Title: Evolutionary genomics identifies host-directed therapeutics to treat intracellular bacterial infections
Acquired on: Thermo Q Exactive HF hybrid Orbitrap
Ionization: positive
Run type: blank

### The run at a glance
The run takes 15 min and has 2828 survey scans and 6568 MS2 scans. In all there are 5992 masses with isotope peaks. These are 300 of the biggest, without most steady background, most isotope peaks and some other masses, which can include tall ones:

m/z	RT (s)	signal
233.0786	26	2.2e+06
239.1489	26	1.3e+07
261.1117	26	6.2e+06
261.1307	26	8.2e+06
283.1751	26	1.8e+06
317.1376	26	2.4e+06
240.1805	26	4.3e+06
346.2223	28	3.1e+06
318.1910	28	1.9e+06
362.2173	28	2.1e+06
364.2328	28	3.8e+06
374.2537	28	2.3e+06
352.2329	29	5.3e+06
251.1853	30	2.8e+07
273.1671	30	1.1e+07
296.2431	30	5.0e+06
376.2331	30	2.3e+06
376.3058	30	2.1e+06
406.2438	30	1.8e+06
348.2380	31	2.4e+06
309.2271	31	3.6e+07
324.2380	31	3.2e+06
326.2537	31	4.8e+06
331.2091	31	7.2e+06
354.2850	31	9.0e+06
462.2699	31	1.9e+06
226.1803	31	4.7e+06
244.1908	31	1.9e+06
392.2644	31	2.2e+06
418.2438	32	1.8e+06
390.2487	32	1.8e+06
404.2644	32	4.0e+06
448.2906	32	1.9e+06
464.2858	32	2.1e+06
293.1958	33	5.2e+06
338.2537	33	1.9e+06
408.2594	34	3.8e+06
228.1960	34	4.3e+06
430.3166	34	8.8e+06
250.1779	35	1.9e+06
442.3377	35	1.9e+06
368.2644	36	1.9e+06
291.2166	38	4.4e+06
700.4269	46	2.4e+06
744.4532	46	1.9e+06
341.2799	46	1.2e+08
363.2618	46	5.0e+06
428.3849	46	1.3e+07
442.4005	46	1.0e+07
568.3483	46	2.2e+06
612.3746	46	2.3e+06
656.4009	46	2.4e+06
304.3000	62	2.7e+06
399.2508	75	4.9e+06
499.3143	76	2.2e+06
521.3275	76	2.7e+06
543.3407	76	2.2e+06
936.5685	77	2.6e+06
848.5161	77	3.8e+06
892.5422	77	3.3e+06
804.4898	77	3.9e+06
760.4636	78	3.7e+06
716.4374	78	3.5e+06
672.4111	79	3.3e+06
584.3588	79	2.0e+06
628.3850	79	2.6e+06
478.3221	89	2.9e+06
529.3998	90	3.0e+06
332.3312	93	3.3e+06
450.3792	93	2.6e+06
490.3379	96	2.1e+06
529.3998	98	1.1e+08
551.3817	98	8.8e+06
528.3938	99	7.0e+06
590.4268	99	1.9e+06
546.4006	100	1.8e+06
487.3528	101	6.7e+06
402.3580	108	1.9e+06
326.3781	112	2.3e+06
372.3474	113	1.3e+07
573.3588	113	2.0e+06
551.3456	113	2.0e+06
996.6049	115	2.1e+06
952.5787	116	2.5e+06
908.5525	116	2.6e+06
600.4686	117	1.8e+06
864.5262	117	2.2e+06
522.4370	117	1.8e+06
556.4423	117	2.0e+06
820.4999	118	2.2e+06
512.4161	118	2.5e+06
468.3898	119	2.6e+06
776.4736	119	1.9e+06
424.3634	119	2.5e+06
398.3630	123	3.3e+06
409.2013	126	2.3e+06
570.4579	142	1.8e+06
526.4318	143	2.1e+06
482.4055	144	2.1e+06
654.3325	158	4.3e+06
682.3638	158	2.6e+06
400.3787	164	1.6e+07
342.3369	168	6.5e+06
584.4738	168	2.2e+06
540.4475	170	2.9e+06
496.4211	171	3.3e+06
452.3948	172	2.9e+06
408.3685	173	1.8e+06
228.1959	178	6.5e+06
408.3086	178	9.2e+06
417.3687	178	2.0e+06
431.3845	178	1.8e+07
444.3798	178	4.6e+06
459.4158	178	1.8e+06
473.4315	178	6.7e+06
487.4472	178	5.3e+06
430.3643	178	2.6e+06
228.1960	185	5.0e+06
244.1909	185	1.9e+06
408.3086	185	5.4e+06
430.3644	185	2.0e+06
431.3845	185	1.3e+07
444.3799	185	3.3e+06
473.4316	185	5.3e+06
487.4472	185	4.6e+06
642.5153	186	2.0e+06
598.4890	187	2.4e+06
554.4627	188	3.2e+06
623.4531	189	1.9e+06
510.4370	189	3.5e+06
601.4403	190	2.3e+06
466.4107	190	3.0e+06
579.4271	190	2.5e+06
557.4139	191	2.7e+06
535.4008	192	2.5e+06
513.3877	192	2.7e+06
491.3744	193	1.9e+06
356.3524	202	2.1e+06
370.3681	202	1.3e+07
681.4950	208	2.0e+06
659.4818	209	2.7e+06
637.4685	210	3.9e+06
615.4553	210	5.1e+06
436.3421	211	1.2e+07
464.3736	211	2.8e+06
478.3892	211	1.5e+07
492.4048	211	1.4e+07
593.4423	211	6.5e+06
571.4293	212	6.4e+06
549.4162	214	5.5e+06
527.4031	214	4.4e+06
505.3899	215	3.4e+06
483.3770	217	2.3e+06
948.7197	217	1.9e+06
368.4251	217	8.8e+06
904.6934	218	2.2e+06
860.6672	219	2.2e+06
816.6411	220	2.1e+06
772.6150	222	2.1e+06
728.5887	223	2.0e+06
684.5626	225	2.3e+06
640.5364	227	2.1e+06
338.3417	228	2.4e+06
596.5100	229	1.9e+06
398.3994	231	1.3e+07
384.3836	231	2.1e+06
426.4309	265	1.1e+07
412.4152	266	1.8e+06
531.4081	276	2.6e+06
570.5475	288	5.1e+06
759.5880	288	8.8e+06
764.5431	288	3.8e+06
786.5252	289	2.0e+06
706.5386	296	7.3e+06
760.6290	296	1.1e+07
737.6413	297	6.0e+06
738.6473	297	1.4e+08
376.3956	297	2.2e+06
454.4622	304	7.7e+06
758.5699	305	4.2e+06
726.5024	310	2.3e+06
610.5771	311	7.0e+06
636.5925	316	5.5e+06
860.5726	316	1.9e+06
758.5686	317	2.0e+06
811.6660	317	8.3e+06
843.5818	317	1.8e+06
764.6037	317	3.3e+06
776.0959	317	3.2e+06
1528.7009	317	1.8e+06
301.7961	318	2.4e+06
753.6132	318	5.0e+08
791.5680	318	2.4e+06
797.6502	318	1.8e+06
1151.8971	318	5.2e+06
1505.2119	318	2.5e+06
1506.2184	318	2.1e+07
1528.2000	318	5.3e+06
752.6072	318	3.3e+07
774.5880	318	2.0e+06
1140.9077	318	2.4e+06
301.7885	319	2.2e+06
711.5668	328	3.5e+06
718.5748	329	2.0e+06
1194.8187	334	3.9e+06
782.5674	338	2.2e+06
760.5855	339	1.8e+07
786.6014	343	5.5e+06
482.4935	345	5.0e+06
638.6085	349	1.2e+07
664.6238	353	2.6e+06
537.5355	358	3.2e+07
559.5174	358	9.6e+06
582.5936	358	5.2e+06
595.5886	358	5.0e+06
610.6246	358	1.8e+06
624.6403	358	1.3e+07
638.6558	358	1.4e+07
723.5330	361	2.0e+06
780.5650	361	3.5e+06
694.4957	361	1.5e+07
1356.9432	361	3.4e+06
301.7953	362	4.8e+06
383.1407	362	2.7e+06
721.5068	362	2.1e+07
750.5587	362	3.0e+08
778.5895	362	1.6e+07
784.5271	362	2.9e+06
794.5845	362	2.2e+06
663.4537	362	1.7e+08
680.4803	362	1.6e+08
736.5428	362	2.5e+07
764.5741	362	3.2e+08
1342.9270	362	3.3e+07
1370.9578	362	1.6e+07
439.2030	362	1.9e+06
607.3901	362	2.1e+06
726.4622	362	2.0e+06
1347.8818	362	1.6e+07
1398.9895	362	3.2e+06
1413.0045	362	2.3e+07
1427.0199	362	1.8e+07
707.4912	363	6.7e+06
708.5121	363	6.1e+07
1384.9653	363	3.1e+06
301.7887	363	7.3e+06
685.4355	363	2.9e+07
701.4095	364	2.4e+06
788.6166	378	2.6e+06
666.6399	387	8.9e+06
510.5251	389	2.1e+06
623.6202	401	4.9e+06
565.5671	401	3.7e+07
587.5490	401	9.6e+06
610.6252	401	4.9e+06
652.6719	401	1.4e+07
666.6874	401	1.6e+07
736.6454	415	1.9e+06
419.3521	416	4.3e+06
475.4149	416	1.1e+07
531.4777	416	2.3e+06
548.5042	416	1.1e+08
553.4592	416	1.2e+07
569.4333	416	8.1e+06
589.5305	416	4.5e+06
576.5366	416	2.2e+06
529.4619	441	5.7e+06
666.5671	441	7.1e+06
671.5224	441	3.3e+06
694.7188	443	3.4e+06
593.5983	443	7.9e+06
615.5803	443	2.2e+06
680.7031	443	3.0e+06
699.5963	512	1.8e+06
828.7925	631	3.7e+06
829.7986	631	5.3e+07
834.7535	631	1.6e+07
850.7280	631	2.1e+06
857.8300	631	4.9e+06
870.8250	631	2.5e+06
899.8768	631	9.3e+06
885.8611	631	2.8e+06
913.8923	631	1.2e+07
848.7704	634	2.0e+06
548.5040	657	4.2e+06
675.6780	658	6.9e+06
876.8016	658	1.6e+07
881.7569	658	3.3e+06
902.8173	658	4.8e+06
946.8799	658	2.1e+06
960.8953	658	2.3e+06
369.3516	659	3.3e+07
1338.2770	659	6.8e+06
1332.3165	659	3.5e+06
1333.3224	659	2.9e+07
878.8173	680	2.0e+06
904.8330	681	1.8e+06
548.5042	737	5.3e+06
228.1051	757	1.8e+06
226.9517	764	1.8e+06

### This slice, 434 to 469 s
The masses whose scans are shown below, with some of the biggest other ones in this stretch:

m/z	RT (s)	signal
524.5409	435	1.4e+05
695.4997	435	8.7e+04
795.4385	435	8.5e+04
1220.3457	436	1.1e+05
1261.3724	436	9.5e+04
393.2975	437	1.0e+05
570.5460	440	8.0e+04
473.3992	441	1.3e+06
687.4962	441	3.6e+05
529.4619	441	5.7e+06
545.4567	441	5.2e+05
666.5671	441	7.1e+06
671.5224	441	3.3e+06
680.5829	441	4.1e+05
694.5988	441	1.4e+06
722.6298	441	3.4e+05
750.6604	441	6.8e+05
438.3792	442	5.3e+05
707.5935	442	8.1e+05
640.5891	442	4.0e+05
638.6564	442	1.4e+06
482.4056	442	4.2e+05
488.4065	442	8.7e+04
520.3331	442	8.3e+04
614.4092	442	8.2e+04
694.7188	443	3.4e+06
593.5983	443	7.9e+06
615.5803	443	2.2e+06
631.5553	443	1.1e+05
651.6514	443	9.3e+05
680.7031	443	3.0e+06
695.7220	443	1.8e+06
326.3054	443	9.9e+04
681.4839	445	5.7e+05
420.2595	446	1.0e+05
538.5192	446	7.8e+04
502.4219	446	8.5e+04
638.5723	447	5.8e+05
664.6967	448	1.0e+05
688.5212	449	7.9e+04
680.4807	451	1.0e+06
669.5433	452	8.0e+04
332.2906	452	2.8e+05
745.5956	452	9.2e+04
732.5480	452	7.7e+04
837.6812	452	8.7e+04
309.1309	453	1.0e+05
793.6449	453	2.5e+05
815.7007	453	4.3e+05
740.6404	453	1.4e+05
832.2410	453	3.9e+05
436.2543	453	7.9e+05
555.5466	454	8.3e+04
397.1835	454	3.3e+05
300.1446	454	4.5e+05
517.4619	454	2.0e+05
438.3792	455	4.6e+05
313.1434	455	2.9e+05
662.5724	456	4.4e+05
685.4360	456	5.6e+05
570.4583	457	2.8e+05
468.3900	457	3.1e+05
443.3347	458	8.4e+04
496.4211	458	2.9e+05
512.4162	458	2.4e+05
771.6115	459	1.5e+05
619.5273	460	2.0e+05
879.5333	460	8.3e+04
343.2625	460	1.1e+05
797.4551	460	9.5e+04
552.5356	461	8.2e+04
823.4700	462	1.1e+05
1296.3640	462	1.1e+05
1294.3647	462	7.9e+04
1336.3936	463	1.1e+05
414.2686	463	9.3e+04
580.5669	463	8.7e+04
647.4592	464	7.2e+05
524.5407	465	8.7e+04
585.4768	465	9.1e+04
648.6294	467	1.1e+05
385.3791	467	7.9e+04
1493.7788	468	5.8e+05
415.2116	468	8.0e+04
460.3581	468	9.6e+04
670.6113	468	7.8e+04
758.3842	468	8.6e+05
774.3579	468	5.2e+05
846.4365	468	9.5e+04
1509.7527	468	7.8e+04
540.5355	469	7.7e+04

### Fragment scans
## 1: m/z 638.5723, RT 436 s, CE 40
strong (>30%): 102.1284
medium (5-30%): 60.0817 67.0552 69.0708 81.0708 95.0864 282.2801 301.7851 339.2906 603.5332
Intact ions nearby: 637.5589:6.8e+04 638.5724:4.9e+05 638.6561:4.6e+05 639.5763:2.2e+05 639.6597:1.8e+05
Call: The ion is C39H76NO5+.
Peaks: m/z 339.2906 C21H39O3+ | m/z 282.2801 C18H36NO+ | m/z 95.0864 C7H11+ | m/z 81.0708 C6H9+ | m/z 69.0708 C5H9+ | m/z 67.0552 C5H7+

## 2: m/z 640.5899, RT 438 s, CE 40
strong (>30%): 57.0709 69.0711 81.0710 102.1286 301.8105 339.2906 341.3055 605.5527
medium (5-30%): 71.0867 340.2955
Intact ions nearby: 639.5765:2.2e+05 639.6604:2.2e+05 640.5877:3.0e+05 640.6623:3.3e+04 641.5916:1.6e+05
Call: The ion is C39H78NO5+. Class: Glycerolipids.
Peaks: m/z 605.5527 C39H73O4+ (loss of H2O + NH3) | m/z 339.2906 C21H39O3+ | m/z 81.0710 C6H9+ | m/z 71.0867 C5H11+ | m/z 69.0711 C5H9+ | m/z 57.0709 C4H9+

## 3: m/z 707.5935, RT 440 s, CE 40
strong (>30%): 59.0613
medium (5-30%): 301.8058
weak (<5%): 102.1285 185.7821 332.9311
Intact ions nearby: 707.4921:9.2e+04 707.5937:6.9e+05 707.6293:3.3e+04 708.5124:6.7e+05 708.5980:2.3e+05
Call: Fragments with one fitting formula: 59.0613 C2H7N2+. Candidate ion formulas, none certain: C42H79N2O6+ 0.44. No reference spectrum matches.

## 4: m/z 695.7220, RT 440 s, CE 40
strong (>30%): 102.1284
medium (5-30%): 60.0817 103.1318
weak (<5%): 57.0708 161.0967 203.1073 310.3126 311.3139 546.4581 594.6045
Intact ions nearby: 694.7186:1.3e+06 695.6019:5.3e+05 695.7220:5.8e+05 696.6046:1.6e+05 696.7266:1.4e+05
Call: Fragments with one fitting formula: 102.1284 C6H16N+, 60.0817 C3H10N+. No confident formula. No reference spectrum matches. The spectrum may be mixed.

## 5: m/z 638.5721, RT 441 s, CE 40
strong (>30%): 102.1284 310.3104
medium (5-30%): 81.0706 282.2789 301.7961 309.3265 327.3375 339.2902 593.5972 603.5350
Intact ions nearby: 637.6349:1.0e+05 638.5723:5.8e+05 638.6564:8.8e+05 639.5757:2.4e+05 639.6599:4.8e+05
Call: The ion is C39H76NO5+. The spectrum may be mixed.

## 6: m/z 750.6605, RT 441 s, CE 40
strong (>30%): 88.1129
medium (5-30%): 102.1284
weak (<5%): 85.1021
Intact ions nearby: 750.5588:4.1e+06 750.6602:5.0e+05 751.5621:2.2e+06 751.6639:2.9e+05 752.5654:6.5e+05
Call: Tentative composition C46H88NO6+. The spectrum may be mixed.
Peaks: m/z 102.1284 C6H16N+ | m/z 88.1129 C5H14N+

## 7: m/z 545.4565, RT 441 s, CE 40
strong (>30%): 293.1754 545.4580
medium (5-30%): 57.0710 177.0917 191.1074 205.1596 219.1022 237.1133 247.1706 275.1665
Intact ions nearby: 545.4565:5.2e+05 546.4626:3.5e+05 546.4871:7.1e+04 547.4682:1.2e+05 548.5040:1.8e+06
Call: The ion is C35H61O4+.
Peaks: m/z 545.4580 C35H61O4+ (precursor) | m/z 275.1665 C17H23O3+ | m/z 247.1706 C16H23O2+ | m/z 237.1133 C13H17O4+ | m/z 219.1022 C13H15O3+ | m/z 205.1596 C14H21O+ | m/z 191.1074 C12H15O2+ | m/z 177.0917 C11H13O2+ | m/z 57.0710 C4H9+

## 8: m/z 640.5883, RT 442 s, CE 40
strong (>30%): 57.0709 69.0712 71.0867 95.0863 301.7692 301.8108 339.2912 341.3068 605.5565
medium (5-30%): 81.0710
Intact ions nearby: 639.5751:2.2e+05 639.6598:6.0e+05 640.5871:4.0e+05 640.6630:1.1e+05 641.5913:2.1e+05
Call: The ion is C39H78NO5+.
Peaks: m/z 341.3068 C21H41O3+ | m/z 339.2912 C21H39O3+ | m/z 95.0863 C7H11+ | m/z 81.0710 C6H9+ | m/z 71.0867 C5H11+ | m/z 69.0712 C5H9+ | m/z 57.0709 C4H9+

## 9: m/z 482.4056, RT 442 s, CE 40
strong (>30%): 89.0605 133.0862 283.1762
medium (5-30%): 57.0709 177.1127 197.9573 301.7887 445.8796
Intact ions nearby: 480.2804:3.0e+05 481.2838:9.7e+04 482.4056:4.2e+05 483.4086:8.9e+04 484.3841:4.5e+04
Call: Likely formula C25H52O7 ([M+NH4]+, ion C25H56NO7+).
Structure candidates for C25H52O7 [M+NH4]+, most likely first: CCCCCCCCCCCCCOCCOCCOCCOCCOCCOCCO: 0.28 | CCCCCCCCCCCC(C)OCCOCCOCCOCCOCCOCCO (in silico): 0.06 | not listed: 0.66
Peaks: m/z 283.1762 C12H27O7+ | m/z 57.0709 C4H9+

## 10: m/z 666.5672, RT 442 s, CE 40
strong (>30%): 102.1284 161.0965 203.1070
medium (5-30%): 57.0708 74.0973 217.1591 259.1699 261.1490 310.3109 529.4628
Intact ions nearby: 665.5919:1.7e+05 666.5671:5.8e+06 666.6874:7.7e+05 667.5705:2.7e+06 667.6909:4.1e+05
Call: Fragments with one fitting formula: 102.1284 C6H16N+, 74.0973 C4H12N+. No confident formula. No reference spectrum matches.

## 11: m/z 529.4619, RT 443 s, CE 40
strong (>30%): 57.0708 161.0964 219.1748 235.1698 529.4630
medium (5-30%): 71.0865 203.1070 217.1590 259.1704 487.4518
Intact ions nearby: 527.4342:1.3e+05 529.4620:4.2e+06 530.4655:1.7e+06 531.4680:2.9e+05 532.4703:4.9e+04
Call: Tentative composition C35H61O3+.
Peaks: m/z 529.4630 C35H61O3+ (precursor) | m/z 259.1704 C17H23O2+ | m/z 203.1070 C13H15O2+ | m/z 161.0964 C11H13O+ | m/z 71.0865 C5H11+ | m/z 57.0708 C4H9+

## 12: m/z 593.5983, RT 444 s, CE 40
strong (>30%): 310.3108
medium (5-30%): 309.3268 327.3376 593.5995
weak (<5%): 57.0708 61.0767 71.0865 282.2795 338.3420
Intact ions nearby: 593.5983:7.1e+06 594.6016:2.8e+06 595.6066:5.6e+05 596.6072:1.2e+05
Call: Tentative composition C38H77N2O2+. This spectrum alone may not be enough to confirm it.

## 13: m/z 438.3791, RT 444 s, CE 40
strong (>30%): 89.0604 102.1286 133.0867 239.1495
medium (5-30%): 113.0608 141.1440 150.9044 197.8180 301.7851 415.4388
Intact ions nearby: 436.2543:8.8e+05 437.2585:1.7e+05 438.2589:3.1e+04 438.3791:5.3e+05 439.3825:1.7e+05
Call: The ion is C23H52NO6+.
Peaks: m/z 239.1495 C10H23O6+ | m/z 113.0608 C6H9O2+

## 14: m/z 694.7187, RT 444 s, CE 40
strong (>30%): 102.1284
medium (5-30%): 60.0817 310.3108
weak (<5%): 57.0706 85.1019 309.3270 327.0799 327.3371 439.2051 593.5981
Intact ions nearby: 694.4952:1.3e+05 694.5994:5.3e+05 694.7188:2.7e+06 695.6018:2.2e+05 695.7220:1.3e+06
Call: Candidate ion formulas, none certain: C44H92N3O2+ 0.53. Assuming C44H92N3O2+: peaks explained: 102.1284 C6H16N+, 60.0817 C3H10N+. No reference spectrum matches.

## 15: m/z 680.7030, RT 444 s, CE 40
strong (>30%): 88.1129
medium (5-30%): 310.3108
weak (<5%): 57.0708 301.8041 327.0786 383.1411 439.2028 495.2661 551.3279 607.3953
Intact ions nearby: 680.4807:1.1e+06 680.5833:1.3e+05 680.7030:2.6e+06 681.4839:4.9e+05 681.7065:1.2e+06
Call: Fragments with one fitting formula: 88.1129 C5H14N+. Candidate ion formulas, none certain: C43H90N3O2+ 0.23. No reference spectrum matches.

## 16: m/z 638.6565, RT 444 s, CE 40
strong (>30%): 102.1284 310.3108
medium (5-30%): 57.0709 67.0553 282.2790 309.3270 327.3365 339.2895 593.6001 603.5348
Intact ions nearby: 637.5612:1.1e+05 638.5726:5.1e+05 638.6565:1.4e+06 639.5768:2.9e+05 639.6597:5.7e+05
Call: Fragments with one fitting formula: 102.1284 C6H16N+. No confident formula. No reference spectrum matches.

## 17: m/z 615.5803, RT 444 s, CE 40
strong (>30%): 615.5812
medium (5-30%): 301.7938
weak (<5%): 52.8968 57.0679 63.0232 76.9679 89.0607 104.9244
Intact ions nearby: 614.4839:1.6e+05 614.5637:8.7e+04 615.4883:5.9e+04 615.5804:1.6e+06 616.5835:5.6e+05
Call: Elutes with scan 12, and together they fit one molecule, C38H76N2O2, as [M+H]+ there and [M+Na]+ here. Without that clue: Reads as inorganic or metal-containing ion.

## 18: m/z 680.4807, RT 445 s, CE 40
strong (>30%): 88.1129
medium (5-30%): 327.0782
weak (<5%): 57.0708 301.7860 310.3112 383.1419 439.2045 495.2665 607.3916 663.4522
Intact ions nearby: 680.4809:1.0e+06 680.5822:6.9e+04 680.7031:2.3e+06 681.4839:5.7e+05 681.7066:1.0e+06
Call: The ion is C42H67NO4P+. Another ion of the same compound would help confirm this.

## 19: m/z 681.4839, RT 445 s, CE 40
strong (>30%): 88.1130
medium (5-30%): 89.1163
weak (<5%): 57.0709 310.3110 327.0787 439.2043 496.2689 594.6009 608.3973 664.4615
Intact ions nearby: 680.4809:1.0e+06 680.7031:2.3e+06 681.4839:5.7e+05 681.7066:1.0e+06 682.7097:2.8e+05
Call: Tentative composition C42H67NO4P+. Class: Organic phosphoric acids and derivatives. What was isolated is the M+1 isotope of that ion. The spectrum may be mixed.

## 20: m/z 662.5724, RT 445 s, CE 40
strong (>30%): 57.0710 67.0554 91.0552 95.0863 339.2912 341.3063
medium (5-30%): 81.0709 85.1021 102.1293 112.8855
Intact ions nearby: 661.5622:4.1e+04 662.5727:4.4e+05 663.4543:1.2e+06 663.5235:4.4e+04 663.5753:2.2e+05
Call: The ion is C41H76NO5+. Class: Glycerolipids.
Peaks: m/z 341.3063 C21H41O3+ | m/z 339.2912 C21H39O3+ | m/z 95.0863 C7H11+ | m/z 91.0552 C7H7+ | m/z 85.1021 C6H13+ | m/z 81.0709 C6H9+ | m/z 67.0554 C5H7+ | m/z 57.0710 C4H9+

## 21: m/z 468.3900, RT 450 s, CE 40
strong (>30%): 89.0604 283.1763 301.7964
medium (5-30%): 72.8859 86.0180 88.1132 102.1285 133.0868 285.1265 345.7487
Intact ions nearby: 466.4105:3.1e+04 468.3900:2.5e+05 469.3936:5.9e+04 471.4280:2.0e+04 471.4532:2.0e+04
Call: Tentative composition C24H54NO7+.
Structure candidates for C24H50O7 [M+NH4]+, most likely first: Hexaethylene glycol monododecyl ether, CCCCCCCCCCCCOCCOCCOCCOCCOCCOCCO: 0.28 | not listed: 0.72
Peaks: m/z 283.1763 C12H27O7+

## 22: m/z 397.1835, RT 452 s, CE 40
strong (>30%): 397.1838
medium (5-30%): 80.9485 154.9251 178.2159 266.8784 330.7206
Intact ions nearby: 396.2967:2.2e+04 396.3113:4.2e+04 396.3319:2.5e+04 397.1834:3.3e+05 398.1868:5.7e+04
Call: The ion is C18H30NaO8+. Another ion of the same compound would help confirm this.

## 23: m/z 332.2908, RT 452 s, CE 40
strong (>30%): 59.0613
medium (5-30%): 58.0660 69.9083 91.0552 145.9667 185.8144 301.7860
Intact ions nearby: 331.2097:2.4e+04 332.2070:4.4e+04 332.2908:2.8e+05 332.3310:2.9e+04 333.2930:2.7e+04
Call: Fragments with one fitting formula: 91.0552 C7H7+, 58.0660 C3H8N+. No confident formula. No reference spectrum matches.

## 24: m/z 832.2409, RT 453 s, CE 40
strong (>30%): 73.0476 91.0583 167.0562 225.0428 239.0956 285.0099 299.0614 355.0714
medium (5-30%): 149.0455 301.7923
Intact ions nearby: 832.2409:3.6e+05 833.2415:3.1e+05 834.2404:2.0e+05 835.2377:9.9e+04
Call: Reads as siloxane background ion.

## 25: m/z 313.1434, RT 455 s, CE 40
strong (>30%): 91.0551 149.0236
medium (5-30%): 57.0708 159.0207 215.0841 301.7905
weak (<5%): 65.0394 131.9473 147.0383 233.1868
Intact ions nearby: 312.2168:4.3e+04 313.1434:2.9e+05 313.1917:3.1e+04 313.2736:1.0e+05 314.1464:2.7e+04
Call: Likely Benzyl butyl phthalate, CCCCOC(=O)c1ccccc1C(=O)OCc1ccccc1 or a close isomer (C19H20O4, [M+H]+).
Peaks: m/z 149.0236 C8H5O3+ | m/z 91.0551 C7H7+ | m/z 57.0708 C4H9+

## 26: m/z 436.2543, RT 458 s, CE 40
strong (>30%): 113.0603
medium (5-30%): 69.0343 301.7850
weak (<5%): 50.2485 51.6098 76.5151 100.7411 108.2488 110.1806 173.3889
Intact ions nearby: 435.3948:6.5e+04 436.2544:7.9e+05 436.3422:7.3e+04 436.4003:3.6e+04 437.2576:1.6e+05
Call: Likely formula C20H34O9 ([M+NH4]+, ion C20H38NO9+).
Structure candidates for C20H34O9 [M+NH4]+, most likely first: C=C(C)C(=O)OCCOCCOCCOCCOCCOCCOC(=O)C(=C)C: 0.57 | not listed: 0.43
Peaks: m/z 113.0603 C6H9O2+ | m/z 69.0343 C4H5O+

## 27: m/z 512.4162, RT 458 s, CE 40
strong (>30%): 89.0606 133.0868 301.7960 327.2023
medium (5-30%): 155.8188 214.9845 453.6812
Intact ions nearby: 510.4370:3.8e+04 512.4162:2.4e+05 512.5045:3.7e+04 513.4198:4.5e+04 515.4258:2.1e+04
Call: Likely formula C26H54O8 ([M+NH4]+, ion C26H58NO8+).

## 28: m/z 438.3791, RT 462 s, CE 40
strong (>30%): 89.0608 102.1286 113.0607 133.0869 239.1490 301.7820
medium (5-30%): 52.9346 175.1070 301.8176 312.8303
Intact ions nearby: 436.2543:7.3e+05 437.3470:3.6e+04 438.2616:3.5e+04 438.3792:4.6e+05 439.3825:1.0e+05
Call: Tentative composition C23H52NO6+. A better scan would help confirm this.

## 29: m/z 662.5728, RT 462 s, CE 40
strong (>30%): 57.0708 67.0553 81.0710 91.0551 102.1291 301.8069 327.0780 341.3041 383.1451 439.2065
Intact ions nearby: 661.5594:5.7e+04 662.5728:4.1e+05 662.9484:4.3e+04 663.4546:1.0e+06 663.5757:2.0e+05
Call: The ion is C41H76NO5+. A better scan would help confirm this.

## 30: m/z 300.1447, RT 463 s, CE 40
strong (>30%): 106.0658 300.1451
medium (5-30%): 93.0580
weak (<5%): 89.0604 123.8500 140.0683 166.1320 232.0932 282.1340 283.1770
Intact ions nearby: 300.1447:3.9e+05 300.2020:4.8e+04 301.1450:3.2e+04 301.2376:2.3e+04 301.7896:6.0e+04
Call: Candidate ion formulas, none certain: C14H22NO6+ 0.78. Top candidate: [M+H]+ of C14H21NO6. Assuming C14H22NO6+: peaks explained: 106.0658 C7H8N+, 89.0604 C4H9O2+. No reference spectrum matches.

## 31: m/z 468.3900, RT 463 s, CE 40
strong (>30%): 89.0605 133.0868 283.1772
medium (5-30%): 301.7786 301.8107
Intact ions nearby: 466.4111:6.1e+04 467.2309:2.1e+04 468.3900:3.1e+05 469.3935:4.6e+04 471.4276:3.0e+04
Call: [M+NH4]+ of C24H50O7; a weak lead is Hexaethylene glycol monododecyl ether, CCCCCCCCCCCCOCCOCCOCCOCCOCCOCCO or something close to it.
Structure candidates for C24H50O7 [M+NH4]+, most likely first: Hexaethylene glycol monododecyl ether, CCCCCCCCCCCCOCCOCCOCCOCCOCCOCCO: 0.37 | not listed: 0.63
Peaks: m/z 283.1772 C12H27O7+

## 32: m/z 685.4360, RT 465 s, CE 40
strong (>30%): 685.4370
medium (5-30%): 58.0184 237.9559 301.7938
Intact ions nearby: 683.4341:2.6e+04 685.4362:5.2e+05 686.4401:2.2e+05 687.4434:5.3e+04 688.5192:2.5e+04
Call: The ion is C42H63NaO4P+. Another ion of the same compound would help confirm this.

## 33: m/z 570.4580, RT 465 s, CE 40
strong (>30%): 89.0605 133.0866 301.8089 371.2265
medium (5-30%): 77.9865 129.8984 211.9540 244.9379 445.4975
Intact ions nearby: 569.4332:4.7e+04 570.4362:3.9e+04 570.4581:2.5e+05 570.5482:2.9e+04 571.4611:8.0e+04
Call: The ion is C29H64NO9+. A better scan would help confirm this.

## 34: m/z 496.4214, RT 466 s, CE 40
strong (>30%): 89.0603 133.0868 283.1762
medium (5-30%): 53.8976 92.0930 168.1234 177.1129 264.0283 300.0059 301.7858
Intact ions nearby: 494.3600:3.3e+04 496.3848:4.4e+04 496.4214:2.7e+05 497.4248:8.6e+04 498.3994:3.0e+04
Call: Likely formula C26H54O7 ([M+NH4]+, ion C26H58NO7+).
Peaks: m/z 283.1762 C12H27O7+

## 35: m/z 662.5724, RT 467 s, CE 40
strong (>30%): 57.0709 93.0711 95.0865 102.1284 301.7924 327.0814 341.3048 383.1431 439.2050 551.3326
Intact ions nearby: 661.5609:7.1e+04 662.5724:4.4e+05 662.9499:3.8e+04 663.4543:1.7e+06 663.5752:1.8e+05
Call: The ion is C41H76NO5+.

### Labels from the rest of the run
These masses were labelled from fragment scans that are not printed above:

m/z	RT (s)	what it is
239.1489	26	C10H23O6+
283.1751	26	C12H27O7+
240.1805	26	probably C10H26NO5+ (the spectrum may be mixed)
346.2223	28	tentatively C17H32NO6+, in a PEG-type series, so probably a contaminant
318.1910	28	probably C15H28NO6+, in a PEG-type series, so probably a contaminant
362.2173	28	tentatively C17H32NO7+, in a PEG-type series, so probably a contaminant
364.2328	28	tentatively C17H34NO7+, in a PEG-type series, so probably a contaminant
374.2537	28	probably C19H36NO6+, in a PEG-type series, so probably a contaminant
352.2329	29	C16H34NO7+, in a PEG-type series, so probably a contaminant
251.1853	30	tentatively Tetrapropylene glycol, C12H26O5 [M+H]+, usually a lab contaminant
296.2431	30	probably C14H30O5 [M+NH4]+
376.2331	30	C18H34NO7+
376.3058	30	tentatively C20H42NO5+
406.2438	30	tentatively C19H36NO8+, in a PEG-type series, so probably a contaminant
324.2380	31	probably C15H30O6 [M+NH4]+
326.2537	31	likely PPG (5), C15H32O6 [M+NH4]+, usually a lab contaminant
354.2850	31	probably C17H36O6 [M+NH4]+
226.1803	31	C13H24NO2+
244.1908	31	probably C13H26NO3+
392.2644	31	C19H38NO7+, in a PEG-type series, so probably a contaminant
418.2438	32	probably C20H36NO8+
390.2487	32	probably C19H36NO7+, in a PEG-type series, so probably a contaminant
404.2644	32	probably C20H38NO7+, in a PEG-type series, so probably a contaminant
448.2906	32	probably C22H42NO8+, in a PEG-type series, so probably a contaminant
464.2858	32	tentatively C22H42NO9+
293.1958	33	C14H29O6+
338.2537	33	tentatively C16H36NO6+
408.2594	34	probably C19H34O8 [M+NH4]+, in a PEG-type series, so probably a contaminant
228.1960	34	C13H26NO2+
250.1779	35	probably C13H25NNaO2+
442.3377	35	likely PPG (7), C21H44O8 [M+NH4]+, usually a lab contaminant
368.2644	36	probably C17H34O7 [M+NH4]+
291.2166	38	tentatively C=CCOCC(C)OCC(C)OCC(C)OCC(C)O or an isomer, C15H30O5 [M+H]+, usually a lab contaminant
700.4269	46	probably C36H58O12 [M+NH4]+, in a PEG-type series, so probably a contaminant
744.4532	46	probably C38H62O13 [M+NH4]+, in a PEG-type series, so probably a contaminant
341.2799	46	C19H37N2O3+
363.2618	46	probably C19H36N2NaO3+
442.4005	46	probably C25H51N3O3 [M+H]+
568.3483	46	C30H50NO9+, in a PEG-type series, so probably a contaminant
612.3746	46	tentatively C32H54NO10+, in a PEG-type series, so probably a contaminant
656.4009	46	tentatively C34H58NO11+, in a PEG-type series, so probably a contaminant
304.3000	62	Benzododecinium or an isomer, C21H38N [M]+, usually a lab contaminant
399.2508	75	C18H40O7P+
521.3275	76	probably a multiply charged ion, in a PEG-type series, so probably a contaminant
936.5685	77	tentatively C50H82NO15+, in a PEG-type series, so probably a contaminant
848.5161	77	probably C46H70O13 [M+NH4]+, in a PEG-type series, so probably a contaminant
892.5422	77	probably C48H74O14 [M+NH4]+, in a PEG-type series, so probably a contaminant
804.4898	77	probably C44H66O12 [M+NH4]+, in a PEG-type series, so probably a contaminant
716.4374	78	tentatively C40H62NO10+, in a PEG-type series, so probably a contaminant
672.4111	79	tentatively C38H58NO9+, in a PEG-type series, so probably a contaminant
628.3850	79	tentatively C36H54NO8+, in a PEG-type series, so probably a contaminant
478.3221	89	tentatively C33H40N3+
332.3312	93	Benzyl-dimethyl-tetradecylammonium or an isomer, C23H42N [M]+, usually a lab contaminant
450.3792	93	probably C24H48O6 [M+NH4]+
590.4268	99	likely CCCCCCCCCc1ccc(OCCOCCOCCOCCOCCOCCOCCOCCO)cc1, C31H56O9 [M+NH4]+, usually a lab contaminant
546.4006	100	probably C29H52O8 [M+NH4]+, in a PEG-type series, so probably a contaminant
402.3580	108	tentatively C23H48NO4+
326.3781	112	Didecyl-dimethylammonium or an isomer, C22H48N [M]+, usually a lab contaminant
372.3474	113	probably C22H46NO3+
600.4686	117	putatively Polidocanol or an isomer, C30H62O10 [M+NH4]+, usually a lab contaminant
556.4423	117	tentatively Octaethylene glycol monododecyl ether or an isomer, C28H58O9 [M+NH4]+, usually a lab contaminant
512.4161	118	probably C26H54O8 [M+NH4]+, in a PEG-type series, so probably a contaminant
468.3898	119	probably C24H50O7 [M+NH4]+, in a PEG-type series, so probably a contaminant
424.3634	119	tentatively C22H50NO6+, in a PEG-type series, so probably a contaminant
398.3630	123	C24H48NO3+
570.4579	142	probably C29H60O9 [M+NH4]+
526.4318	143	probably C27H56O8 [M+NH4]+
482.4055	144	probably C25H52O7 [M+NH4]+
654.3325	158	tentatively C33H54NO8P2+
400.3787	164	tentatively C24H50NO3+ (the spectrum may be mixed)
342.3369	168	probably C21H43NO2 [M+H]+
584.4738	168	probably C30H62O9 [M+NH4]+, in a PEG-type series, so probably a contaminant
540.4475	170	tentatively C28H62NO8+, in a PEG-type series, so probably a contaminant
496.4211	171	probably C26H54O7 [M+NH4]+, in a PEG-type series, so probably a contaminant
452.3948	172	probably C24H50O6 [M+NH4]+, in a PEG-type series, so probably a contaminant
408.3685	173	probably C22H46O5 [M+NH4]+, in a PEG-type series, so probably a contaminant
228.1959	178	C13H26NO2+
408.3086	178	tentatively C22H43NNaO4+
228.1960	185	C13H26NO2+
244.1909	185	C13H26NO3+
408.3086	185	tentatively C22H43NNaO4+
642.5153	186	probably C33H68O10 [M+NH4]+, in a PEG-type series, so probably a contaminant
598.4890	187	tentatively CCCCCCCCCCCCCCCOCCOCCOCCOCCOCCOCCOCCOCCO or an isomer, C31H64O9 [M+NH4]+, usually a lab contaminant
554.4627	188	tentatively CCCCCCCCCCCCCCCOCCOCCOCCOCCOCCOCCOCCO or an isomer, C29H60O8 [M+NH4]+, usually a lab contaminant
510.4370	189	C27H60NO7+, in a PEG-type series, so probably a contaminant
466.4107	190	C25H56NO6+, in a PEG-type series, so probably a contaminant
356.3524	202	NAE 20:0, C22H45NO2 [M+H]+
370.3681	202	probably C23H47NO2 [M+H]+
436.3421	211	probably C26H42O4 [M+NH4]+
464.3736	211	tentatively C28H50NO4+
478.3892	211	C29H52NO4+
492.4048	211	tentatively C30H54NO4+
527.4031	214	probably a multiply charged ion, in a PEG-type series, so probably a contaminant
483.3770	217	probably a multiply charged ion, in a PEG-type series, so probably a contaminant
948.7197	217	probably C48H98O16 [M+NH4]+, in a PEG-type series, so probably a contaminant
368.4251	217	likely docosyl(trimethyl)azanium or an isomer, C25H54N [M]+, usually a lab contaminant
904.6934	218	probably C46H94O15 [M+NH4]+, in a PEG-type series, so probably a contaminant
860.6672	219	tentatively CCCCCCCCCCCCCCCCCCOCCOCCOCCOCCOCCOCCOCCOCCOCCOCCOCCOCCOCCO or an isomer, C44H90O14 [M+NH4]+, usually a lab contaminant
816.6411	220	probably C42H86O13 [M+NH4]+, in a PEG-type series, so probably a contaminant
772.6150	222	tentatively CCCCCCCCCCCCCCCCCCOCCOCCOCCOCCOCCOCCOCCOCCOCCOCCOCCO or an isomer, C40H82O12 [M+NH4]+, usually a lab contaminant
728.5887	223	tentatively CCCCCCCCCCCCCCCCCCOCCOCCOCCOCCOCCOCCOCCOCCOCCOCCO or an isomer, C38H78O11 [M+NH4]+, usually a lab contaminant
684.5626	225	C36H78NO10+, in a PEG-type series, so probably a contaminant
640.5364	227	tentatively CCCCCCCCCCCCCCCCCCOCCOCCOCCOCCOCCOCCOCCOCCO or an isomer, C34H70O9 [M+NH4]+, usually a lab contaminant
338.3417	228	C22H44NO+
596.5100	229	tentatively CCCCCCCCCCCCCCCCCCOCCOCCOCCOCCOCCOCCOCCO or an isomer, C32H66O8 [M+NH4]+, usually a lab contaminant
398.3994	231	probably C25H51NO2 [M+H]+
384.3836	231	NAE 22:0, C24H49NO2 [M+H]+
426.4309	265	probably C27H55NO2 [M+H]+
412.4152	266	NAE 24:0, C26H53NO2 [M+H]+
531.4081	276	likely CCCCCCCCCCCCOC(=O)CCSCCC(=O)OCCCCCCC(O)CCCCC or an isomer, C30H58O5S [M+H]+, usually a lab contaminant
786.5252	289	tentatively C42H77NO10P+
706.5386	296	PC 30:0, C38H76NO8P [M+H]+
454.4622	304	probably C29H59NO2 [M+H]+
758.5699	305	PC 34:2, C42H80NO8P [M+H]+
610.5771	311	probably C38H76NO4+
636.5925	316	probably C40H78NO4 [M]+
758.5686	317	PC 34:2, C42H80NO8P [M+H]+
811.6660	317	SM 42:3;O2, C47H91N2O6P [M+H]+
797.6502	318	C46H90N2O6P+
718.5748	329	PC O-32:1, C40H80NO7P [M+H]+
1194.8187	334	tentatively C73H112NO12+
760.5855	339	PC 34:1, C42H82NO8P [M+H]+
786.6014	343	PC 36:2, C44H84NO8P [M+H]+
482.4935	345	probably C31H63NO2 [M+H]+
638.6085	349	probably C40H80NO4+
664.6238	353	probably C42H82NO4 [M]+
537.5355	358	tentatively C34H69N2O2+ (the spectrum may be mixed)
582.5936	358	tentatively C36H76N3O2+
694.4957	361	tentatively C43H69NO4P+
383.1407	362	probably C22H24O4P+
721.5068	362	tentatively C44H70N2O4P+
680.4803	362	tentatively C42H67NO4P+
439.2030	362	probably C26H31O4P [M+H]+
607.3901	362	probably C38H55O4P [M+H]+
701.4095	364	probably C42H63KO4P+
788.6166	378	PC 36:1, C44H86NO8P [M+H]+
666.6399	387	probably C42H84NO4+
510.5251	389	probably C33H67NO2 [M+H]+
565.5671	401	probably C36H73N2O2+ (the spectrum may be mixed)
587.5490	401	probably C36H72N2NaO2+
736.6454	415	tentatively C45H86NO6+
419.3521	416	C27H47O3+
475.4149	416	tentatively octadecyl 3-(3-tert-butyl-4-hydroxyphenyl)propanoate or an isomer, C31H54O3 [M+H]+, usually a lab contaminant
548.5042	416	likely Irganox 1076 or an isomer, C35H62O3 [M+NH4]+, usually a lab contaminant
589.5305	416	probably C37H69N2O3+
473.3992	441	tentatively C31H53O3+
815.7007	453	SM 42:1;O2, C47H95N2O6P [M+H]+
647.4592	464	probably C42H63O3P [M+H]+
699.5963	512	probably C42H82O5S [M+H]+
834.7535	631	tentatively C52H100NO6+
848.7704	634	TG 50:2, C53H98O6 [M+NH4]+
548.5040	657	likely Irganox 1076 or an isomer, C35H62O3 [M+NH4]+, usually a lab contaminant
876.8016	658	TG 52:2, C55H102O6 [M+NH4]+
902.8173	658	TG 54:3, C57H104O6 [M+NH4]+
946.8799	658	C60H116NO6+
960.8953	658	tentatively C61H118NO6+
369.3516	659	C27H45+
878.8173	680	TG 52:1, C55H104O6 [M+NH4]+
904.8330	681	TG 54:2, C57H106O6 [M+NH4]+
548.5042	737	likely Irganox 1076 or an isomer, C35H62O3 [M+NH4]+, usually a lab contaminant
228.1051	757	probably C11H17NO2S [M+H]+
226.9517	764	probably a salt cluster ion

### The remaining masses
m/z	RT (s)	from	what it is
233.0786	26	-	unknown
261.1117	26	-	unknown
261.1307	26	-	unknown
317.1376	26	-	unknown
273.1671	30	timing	probably [M+Na]+ of the molecule that gives 251.1853 (tentatively Tetrapropylene glycol), usually a lab contaminant
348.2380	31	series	probably an ethoxylated polymer, one of a series 44.026 Da apart in neutral mass
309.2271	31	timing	probably [M+H]+ of the molecule that gives 326.2537 (likely PPG (5)), usually a lab contaminant
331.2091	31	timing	probably [M+Na]+ of the molecule that gives 326.2537 (likely PPG (5)), usually a lab contaminant
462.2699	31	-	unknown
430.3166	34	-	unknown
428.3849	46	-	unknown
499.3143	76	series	probably an ethoxylated polymer, one of a series 44.026 Da apart in neutral mass
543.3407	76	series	probably an ethoxylated polymer, one of a series 44.026 Da apart in neutral mass
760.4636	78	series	probably an ethoxylated polymer, one of a series 44.026 Da apart in neutral mass
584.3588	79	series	probably an ethoxylated polymer, one of a series 44.026 Da apart in neutral mass
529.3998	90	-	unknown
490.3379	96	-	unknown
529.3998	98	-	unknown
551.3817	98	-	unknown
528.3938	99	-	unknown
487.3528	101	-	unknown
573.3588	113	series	probably an ethoxylated polymer, one of a series 44.026 Da apart in neutral mass
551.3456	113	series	probably an ethoxylated polymer, one of a series 44.026 Da apart in neutral mass
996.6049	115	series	probably an ethoxylated polymer, one of a series 44.026 Da apart in neutral mass
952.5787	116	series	probably an ethoxylated polymer, one of a series 44.026 Da apart in neutral mass
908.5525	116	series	probably an ethoxylated polymer, one of a series 44.026 Da apart in neutral mass
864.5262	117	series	probably an ethoxylated polymer, one of a series 44.026 Da apart in neutral mass
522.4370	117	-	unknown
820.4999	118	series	probably an ethoxylated polymer, one of a series 44.026 Da apart in neutral mass
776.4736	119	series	probably an ethoxylated polymer, one of a series 44.026 Da apart in neutral mass
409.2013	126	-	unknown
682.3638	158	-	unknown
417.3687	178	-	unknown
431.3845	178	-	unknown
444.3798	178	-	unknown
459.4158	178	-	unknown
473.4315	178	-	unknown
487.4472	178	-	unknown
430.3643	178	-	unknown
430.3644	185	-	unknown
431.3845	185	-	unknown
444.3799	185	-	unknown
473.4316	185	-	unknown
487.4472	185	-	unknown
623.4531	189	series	probably an ethoxylated polymer, one of a series 44.026 Da apart in neutral mass
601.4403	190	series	probably an ethoxylated polymer, one of a series 44.026 Da apart in neutral mass
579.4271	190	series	probably an ethoxylated polymer, one of a series 44.026 Da apart in neutral mass
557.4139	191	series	probably an ethoxylated polymer, one of a series 44.026 Da apart in neutral mass
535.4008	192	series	probably an ethoxylated polymer, one of a series 44.026 Da apart in neutral mass
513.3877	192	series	probably an ethoxylated polymer, one of a series 44.026 Da apart in neutral mass
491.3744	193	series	probably an ethoxylated polymer, one of a series 44.026 Da apart in neutral mass
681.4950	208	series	probably an ethoxylated polymer, one of a series 44.026 Da apart in neutral mass
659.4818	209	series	probably an ethoxylated polymer, one of a series 44.026 Da apart in neutral mass
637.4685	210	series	probably an ethoxylated polymer, one of a series 44.026 Da apart in neutral mass
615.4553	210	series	probably an ethoxylated polymer, one of a series 44.026 Da apart in neutral mass
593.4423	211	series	probably an ethoxylated polymer, one of a series 44.026 Da apart in neutral mass
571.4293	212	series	probably an ethoxylated polymer, one of a series 44.026 Da apart in neutral mass
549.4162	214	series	probably an ethoxylated polymer, one of a series 44.026 Da apart in neutral mass
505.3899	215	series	probably an ethoxylated polymer, one of a series 44.026 Da apart in neutral mass
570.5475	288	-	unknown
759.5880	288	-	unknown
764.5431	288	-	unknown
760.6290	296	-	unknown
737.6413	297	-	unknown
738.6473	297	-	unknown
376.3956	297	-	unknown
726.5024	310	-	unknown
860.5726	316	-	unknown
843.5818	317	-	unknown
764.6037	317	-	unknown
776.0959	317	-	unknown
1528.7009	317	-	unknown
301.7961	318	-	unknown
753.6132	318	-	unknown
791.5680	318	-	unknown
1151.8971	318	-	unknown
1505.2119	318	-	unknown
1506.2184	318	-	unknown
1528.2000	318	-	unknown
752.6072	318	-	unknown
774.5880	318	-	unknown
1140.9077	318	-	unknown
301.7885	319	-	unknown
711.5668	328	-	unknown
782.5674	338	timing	probably [M+Na]+ of the molecule that gives 760.5855 (PC 34:1)
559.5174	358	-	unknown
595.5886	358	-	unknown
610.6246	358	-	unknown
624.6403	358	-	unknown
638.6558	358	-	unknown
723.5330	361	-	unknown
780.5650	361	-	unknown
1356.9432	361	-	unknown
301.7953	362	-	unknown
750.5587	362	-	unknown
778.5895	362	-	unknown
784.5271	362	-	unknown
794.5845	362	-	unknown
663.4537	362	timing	probably [M+H]+ of the molecule that gives 680.4803 (tentatively C42H63O4P)
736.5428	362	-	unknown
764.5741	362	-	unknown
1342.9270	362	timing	probably [2M+NH4]+ of the molecule that gives 680.4803 (tentatively C42H63O4P)
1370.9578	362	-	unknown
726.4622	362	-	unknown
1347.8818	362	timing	probably [2M+Na]+ of the molecule that gives 680.4803 (tentatively C42H63O4P)
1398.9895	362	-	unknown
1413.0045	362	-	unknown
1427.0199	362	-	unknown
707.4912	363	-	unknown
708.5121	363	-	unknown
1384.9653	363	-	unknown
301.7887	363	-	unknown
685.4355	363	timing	probably [M+Na]+ of the molecule that gives 680.4803 (tentatively C42H63O4P)
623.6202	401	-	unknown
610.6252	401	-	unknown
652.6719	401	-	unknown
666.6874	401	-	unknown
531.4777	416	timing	probably [M+H]+ of the molecule that gives 548.5042 (likely Irganox 1076 or an isomer), usually a lab contaminant
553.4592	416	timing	probably [M+Na]+ of the molecule that gives 548.5042 (likely Irganox 1076 or an isomer), usually a lab contaminant
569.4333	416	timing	probably [M+K]+ of the molecule that gives 548.5042 (likely Irganox 1076 or an isomer), usually a lab contaminant
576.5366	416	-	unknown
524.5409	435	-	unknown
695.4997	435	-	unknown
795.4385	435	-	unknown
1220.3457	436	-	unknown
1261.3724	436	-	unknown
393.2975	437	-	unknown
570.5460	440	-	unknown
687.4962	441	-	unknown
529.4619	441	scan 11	tentatively C35H61O3+
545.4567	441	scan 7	C35H61O4+
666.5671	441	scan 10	unknown
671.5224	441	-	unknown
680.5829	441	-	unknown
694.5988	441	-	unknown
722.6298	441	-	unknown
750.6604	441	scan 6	tentatively C46H88NO6+ (the spectrum may be mixed)
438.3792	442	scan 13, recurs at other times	C23H52NO6+ (perhaps background, or a peak's tail)
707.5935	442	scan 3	unknown
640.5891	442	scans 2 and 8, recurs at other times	C39H78NO5+ (perhaps background, or a peak's tail)
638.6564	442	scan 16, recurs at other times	unknown (perhaps background, or a peak's tail)
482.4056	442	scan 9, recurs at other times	probably C25H52O7 [M+NH4]+ (perhaps background, or a peak's tail)
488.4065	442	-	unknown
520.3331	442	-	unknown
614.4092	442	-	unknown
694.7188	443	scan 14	unknown
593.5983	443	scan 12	tentatively C38H77N2O2+, which with 615.5803 and 631.5553 fits [M+H]+ of C38H76N2O2
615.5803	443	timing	probably [M+Na]+ of the molecule that gives 593.5983 (tentatively C38H76N2O2)
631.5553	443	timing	probably [M+K]+ of the molecule that gives 593.5983 (tentatively C38H76N2O2)
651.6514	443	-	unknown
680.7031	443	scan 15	unknown
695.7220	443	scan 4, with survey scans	probably an isotope peak of 694.7188
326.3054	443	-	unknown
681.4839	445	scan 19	perhaps an isotope peak of C42H67NO4P+
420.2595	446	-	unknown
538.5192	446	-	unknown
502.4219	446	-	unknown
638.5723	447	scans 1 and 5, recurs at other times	C39H76NO5+ (perhaps background, or a peak's tail)
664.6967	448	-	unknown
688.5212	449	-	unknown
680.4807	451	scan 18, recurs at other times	probably C42H67NO4P+ (perhaps background, or a peak's tail)
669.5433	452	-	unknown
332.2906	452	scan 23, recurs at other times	unknown (perhaps background, or a peak's tail)
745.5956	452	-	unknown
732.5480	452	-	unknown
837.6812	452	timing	probably [M+Na]+ of the molecule that gives 815.7007 (SM 42:1;O2)
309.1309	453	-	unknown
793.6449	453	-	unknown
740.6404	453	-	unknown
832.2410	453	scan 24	probably a siloxane background ion
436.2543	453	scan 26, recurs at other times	probably C20H34O9 [M+NH4]+ (perhaps background, or a peak's tail)
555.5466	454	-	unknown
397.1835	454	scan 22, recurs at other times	probably C18H30NaO8+ (perhaps background, or a peak's tail)
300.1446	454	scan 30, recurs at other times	unknown (perhaps background, or a peak's tail)
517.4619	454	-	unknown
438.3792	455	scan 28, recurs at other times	tentatively C23H52NO6+ (perhaps background, or a peak's tail)
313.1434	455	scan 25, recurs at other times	likely Benzyl butyl phthalate or an isomer, C19H20O4 [M+H]+, usually a lab contaminant (perhaps background, or a peak's tail)
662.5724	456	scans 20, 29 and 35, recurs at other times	C41H76NO5+ (perhaps background, or a peak's tail)
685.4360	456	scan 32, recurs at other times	probably C42H63NaO4P+ (perhaps background, or a peak's tail)
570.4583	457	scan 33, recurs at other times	probably C29H64NO9+ (perhaps background, or a peak's tail)
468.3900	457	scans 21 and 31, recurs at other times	tentatively Hexaethylene glycol monododecyl ether or an isomer, C24H50O7 [M+NH4]+, usually a lab contaminant (perhaps background, or a peak's tail)
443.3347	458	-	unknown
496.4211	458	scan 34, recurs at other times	probably C26H54O7 [M+NH4]+ (perhaps background, or a peak's tail)
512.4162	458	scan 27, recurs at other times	probably C26H54O8 [M+NH4]+ (perhaps background, or a peak's tail)
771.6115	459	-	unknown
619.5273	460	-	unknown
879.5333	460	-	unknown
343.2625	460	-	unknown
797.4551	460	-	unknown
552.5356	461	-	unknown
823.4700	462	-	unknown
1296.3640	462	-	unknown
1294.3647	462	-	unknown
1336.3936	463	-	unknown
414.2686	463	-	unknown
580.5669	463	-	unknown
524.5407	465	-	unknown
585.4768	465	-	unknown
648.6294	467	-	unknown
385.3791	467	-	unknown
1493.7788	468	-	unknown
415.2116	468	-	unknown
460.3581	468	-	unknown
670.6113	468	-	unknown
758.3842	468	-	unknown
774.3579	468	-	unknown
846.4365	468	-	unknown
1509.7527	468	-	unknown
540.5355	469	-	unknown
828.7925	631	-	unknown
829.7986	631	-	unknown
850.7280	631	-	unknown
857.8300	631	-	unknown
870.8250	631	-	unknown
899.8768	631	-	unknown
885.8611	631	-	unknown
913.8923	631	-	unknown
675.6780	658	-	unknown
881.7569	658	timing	probably [M+Na]+ of the molecule that gives 876.8016 (TG 52:2)
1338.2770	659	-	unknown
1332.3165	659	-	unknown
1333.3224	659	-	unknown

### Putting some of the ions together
- At 30 s, 2 masses probably come from one molecule, tentatively Tetrapropylene glycol (C12H26O5), usually a lab contaminant: 251.1853 [M+H]+ and 273.1671 [M+Na]+.
- At 31 s, 3 masses probably come from one molecule, likely PPG (5) (C15H32O6), usually a lab contaminant: 326.2537 [M+NH4]+, 309.2271 [M+H]+ and 331.2091 [M+Na]+.
- At 339 s, 2 masses probably come from one molecule, PC 34:1 (C42H82NO8P): 760.5855 [M+H]+ and 782.5674 [M+Na]+.
- At 362 s, 5 masses probably come from one molecule, C42H63O4P: 680.4803 [M+NH4]+, 663.4537 [M+H]+, 685.4355 [M+Na]+, 1347.8818 [2M+Na]+ and 1342.9270 [2M+NH4]+.
- At 416 s, 4 masses probably come from one molecule, likely Irganox 1076 or an isomer (C35H62O3), usually a lab contaminant: 548.5042 [M+NH4]+, 531.4777 [M+H]+, 553.4592 [M+Na]+ and 569.4333 [M+K]+.
- At 443 s, 3 masses probably come from one molecule, C38H76N2O2: 593.5983 [M+H]+, 615.5803 [M+Na]+ and 631.5553 [M+K]+.
- At 453 s, 2 masses probably come from one molecule, SM 42:1;O2 (C47H95N2O6P): 815.7007 [M+H]+ and 837.6812 [M+Na]+.
- At 658 s, 2 masses probably come from one molecule, TG 52:2 (C55H102O6): 876.8016 [M+NH4]+ and 881.7569 [M+Na]+.